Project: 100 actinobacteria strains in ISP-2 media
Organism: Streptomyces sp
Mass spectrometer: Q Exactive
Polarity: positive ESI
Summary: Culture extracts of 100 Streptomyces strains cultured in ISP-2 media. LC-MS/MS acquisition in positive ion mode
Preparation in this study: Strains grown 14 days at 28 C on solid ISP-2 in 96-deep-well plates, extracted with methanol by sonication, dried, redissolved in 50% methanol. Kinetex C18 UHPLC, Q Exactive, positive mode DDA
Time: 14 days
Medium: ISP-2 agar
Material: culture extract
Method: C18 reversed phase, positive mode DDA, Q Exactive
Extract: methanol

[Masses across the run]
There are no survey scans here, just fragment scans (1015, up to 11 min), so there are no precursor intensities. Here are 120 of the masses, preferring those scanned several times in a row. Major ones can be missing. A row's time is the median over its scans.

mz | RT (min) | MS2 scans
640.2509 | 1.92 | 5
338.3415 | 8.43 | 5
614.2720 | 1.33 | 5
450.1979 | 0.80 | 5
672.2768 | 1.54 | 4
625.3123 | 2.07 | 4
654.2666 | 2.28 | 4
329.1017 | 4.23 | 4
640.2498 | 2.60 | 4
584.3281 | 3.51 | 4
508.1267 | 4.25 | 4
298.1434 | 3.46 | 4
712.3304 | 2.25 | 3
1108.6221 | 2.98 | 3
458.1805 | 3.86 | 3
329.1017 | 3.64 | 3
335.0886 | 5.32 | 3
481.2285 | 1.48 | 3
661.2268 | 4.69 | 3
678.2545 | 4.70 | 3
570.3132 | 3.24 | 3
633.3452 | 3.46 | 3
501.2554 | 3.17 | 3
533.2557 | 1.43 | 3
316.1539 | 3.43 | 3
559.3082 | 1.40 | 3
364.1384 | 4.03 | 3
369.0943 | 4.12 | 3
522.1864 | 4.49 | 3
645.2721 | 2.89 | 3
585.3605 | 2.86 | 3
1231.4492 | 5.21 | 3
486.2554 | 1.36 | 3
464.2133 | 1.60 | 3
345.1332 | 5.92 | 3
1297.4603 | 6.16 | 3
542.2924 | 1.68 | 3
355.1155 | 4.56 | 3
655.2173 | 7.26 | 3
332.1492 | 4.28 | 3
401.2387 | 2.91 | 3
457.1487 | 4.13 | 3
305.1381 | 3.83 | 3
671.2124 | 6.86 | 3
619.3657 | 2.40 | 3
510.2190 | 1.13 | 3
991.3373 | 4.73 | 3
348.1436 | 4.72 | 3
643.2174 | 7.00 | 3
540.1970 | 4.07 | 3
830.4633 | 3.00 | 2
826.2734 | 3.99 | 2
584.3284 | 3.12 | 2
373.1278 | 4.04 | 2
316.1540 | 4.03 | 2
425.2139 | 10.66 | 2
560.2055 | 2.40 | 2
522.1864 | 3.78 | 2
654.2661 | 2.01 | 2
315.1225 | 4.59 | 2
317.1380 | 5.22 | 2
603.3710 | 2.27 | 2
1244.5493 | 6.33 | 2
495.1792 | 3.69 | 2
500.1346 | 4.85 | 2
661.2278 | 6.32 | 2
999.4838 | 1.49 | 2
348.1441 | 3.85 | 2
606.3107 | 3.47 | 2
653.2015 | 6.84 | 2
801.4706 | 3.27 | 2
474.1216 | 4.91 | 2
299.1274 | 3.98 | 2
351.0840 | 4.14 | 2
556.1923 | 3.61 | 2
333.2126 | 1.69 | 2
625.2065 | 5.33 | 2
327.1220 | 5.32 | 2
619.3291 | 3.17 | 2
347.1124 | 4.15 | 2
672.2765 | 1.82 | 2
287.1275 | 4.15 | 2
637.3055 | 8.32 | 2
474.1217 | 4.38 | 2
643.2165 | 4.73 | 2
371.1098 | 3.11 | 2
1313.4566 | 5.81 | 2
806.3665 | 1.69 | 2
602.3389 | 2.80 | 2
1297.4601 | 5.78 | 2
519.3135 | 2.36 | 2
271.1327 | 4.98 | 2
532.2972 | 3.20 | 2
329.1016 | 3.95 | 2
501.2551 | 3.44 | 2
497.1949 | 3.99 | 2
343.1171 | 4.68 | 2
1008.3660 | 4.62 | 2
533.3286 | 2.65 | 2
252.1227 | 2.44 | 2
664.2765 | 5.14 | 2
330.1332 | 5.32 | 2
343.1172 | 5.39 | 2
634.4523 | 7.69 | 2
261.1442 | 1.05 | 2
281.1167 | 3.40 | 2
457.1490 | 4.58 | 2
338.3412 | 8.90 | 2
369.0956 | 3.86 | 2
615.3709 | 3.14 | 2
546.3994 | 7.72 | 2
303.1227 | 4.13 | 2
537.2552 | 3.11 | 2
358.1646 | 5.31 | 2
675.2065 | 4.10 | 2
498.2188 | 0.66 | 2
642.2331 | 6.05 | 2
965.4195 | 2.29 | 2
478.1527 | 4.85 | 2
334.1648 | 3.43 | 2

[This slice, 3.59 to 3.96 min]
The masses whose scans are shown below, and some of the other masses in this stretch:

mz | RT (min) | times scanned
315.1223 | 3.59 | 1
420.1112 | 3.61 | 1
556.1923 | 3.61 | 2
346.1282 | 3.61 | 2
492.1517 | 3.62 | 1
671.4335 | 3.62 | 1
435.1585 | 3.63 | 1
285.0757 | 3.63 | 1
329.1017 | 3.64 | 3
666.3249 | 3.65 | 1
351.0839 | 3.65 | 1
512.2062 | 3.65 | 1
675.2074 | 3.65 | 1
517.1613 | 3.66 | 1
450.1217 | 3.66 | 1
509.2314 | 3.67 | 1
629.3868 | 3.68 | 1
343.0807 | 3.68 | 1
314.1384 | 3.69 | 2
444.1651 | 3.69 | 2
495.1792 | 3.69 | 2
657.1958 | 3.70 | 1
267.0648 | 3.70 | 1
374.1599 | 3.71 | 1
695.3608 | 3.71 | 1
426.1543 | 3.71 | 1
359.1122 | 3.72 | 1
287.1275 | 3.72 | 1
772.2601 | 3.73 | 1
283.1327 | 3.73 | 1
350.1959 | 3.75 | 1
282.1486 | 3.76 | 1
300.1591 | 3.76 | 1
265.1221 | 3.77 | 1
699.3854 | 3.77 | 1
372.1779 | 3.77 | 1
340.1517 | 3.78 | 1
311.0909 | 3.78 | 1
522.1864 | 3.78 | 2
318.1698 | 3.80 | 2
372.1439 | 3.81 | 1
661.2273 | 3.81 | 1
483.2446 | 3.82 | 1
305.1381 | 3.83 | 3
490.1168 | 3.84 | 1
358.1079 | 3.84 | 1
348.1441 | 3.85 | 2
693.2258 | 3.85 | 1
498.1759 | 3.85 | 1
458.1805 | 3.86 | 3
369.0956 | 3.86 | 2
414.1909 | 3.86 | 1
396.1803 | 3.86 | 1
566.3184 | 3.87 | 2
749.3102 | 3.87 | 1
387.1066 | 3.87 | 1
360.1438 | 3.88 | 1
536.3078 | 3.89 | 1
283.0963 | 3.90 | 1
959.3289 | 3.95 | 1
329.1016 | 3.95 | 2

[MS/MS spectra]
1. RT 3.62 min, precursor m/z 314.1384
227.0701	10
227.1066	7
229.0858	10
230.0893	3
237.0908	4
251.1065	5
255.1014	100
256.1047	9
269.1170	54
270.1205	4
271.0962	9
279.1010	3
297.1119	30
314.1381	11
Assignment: Ion formula C18H20NO4+; adduct and structure open.

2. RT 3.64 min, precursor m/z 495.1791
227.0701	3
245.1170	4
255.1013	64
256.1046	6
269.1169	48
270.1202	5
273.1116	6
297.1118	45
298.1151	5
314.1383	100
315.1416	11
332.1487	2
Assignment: Candidate ion formulas, none certain: C23H31N2O8S+ 0.41. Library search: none.

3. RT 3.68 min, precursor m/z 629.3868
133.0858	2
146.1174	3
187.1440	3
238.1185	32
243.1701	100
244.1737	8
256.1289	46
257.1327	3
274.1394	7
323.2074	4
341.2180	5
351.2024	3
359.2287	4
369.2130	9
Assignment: No formula scored well. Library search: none.

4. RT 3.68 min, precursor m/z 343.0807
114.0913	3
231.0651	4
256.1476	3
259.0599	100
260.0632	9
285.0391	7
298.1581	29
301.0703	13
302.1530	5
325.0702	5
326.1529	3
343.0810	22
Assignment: Neutral losses: C2H2O to 301.0703. Best ion formula, uncertain: C18H15O7+.
Structure candidates for C18H14O7 [M+H]+, most likely first: CC(=O)c1c(Cc2cc(O)cc(=O)o2)cc2cc(O)cc(O)c2c1O 0.16 | CC(=O)Cc1cc(=O)c2c(Cc3cc(O)cc(=O)o3)cc(O)cc2o1 (in silico) 0.03 | not listed 0.81

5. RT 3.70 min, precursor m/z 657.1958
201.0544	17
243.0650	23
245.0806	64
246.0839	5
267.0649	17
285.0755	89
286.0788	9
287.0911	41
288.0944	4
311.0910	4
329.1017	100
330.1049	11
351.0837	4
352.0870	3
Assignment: Best ion formula, uncertain: C36H33O12+.

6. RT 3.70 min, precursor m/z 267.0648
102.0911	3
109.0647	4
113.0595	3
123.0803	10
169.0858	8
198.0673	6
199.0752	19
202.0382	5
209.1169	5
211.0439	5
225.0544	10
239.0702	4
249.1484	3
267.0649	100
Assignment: Neutral losses: CO to 239.0702, C2H2O to 225.0544. Ion formula C16H11O4+; adduct and structure open.

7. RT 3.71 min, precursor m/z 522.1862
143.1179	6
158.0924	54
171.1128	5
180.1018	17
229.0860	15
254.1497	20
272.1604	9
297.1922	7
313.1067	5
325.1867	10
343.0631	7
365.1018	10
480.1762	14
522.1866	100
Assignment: Neutral losses: C2H2O to 480.1762. By mass alone: 171.1128 C8H15N2O2+, 158.0924 C6H12N3O2+, 143.1179 C7H15N2O+. No formula scored well. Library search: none.

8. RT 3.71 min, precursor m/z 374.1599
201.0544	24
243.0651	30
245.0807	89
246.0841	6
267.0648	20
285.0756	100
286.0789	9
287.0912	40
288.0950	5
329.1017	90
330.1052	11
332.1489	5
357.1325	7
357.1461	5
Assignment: Neutral losses: C2H7N to 329.1017. Best ion formula, uncertain: C20H24NO6+.

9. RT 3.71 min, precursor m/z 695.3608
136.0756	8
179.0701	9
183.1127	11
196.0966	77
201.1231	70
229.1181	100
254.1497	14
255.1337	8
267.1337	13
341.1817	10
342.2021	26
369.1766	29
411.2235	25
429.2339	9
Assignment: By mass alone: 136.0756 C8H10NO+. No formula scored well. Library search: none.

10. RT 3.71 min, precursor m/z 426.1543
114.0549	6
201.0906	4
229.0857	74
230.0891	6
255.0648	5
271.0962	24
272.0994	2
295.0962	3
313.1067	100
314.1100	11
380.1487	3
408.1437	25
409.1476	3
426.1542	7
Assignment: Neutral losses: H2O to 408.1437. Best ion formula, uncertain: C23H24NO7+.

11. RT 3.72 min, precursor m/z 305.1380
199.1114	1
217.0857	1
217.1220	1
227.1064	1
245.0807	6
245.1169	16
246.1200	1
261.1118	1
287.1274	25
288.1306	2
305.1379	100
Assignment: C17H21O5+; most likely C17H20O5 as [M+H]+. No structure assigned.

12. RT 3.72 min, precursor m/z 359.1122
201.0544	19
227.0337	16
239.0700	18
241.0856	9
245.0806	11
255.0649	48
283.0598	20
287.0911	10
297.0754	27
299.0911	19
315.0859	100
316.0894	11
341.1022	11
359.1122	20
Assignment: Ion formula C19H19O7+; adduct and structure open.

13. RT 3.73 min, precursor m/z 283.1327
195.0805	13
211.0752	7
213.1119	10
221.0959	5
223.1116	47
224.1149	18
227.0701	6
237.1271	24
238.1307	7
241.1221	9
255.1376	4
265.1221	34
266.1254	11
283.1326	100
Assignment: Ion formula C18H19O3+; adduct and structure open.

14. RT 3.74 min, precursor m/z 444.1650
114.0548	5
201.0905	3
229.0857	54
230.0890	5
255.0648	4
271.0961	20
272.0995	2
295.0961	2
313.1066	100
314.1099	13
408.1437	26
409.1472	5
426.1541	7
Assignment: Neutral losses: 2 H2O to 408.1437. Best ion formula, uncertain: C23H26NO8+.

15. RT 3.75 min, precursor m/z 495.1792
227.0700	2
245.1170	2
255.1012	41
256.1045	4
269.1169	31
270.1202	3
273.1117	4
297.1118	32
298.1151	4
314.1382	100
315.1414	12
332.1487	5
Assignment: Candidate ion formulas, none certain: C23H31N2O8S+ 0.41. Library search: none.

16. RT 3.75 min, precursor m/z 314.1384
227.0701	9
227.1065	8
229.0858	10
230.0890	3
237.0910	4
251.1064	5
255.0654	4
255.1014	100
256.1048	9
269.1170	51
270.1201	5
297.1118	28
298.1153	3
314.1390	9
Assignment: Ion formula C18H20NO4+; adduct and structure open.

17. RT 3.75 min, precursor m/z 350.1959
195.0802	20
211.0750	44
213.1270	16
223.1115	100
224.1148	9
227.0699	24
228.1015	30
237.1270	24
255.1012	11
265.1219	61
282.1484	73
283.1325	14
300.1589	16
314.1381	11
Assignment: Best ion formula, uncertain: C19H28NO5+.

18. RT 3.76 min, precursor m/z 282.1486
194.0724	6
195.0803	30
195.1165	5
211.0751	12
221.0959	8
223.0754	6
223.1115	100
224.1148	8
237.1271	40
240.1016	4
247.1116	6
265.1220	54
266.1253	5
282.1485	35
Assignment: Ion formula C18H20NO2+; adduct and structure open.

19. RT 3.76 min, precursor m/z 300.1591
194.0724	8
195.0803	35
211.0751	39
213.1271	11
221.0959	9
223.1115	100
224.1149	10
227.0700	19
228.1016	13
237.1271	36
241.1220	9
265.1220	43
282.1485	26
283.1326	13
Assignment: Ion formula C18H22NO3+; adduct and structure open.

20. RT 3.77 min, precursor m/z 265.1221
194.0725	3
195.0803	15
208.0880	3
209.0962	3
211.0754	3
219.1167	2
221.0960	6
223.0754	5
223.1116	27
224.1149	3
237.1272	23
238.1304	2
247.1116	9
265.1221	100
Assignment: Ion formula C18H17O2+; adduct and structure open.

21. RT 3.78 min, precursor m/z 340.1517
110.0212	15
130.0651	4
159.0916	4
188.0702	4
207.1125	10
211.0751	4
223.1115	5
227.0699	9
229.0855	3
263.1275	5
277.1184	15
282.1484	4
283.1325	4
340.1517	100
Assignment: C18H23NNaO4+; most likely C18H23NO4 as [M+Na]+. No structure assigned. This ion alone may not settle the call.

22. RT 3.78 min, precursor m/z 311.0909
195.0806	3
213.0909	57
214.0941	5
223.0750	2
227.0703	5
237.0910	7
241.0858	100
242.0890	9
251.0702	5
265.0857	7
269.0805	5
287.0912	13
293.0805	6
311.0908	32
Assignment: Ion formula C18H15O5+; adduct and structure open. Possibly formed in the source.

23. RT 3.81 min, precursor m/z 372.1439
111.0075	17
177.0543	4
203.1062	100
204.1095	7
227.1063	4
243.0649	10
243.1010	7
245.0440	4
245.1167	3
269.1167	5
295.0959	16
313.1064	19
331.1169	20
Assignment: Best ion formula, uncertain: C20H22NO6+.

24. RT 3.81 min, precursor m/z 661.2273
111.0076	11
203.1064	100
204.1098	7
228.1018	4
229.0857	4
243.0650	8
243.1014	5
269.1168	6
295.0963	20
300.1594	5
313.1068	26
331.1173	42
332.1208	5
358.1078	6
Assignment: C36H37O12+; most likely C18H18O6 as [2M+H]+. No structure assigned. This ion alone may not settle the call.

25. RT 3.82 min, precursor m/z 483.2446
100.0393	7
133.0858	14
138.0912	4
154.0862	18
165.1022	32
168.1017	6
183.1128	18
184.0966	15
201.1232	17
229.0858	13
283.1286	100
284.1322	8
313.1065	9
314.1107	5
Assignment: Best ion formula, uncertain: C22H35N4O8+.

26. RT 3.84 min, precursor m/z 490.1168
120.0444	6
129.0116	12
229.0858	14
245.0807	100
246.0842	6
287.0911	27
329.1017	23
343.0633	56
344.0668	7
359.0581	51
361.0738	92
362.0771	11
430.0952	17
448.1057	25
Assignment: Neutral losses: C2H2O to 448.1057, C2H4O2 to 430.0952, C5H7NO3 to 361.0738. No formula scored well. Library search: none.

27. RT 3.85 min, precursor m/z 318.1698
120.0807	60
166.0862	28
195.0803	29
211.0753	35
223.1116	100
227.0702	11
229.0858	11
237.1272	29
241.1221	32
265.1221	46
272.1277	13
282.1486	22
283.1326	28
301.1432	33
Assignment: Elutes with scan 21, and together they fit one molecule, C18H23NO4, as [M+Na]+ there and [M+H]+ here. So this ion is probably C18H24NO4+.

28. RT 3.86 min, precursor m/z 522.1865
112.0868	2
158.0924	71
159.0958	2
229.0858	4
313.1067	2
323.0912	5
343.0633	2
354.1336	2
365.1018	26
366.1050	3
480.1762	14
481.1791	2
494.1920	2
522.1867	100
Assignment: Neutral losses: C2H2O to 480.1762. By mass alone: 158.0924 C6H12N3O2+. Candidate ion formulas, none certain: C27H28N3O8+ 0.47. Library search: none.

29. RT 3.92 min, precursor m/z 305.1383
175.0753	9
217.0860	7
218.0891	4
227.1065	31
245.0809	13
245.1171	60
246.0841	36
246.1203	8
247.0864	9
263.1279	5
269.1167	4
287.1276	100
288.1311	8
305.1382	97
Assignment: Neutral losses: H2O to 287.1276, C2H4O2 to 245.1171. C17H21O5+; most likely C17H20O5 as [M+H]+. No structure assigned.

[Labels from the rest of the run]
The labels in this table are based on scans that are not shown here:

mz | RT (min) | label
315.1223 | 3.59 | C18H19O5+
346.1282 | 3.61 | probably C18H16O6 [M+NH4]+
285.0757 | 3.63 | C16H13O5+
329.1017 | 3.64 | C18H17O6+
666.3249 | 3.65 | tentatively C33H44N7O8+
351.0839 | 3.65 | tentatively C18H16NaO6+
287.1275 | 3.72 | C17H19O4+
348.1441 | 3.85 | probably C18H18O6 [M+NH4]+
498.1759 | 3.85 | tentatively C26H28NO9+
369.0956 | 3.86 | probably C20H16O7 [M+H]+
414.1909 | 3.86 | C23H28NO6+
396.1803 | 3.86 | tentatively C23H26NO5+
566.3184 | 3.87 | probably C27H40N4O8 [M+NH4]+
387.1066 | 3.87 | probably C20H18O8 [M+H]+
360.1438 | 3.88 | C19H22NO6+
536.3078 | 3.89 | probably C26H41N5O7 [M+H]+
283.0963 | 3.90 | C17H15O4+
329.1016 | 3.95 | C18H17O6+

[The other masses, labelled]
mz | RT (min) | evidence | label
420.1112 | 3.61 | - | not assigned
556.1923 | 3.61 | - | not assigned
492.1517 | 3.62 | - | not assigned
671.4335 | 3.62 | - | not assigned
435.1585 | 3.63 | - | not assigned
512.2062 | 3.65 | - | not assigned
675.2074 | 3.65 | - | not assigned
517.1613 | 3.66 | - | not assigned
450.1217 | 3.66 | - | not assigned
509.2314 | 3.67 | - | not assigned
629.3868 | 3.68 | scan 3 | not assigned
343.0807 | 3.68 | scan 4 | tentatively C18H15O7+
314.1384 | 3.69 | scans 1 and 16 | C18H20NO4+
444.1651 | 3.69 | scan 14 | tentatively C23H26NO8+
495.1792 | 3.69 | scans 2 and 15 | not assigned
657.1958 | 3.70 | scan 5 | tentatively C36H33O12+
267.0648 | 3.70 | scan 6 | probably C16H11O4+
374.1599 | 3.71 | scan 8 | tentatively C20H24NO6+
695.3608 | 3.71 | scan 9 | not assigned
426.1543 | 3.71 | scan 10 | tentatively C23H24NO7+
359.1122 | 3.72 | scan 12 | C19H19O7+
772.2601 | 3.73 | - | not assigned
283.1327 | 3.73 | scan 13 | C18H19O3+
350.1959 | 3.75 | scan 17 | tentatively C19H28NO5+
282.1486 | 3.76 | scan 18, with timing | probably [M+H-2H2O]+ of the molecule that gives 340.1517 (C18H23NO4)
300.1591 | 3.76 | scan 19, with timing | probably [M+H-H2O]+ of the molecule that gives 340.1517 (C18H23NO4)
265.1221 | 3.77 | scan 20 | C18H17O2+
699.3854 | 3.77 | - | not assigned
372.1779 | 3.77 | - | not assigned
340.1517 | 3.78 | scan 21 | probably C18H23NO4 [M+Na]+
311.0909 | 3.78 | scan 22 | C18H15O5+
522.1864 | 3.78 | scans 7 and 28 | not assigned
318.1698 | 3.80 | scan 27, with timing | probably [M+H]+ of the molecule that gives 340.1517 (C18H23NO4)
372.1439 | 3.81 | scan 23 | tentatively C20H22NO6+
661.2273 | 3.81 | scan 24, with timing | probably [2M+H]+ of the molecule that gives 348.1441 (C18H18O6)
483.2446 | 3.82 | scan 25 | tentatively C22H35N4O8+
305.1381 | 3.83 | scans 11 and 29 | probably C17H20O5 [M+H]+
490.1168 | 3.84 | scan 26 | not assigned
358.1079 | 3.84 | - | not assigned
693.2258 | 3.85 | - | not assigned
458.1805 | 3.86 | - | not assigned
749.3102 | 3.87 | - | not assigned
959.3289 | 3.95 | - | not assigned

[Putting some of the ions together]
- At 3.78 min, 4 masses probably come from one molecule, C18H23NO4: 340.1517 [M+Na]+, 318.1698 [M+H]+, 300.1591 [M+H-H2O]+ and 282.1486 [M+H-2H2O]+.
- At 3.85 min, 2 masses probably come from one molecule, C18H18O6: 348.1441 [M+NH4]+ and 661.2273 [2M+H]+.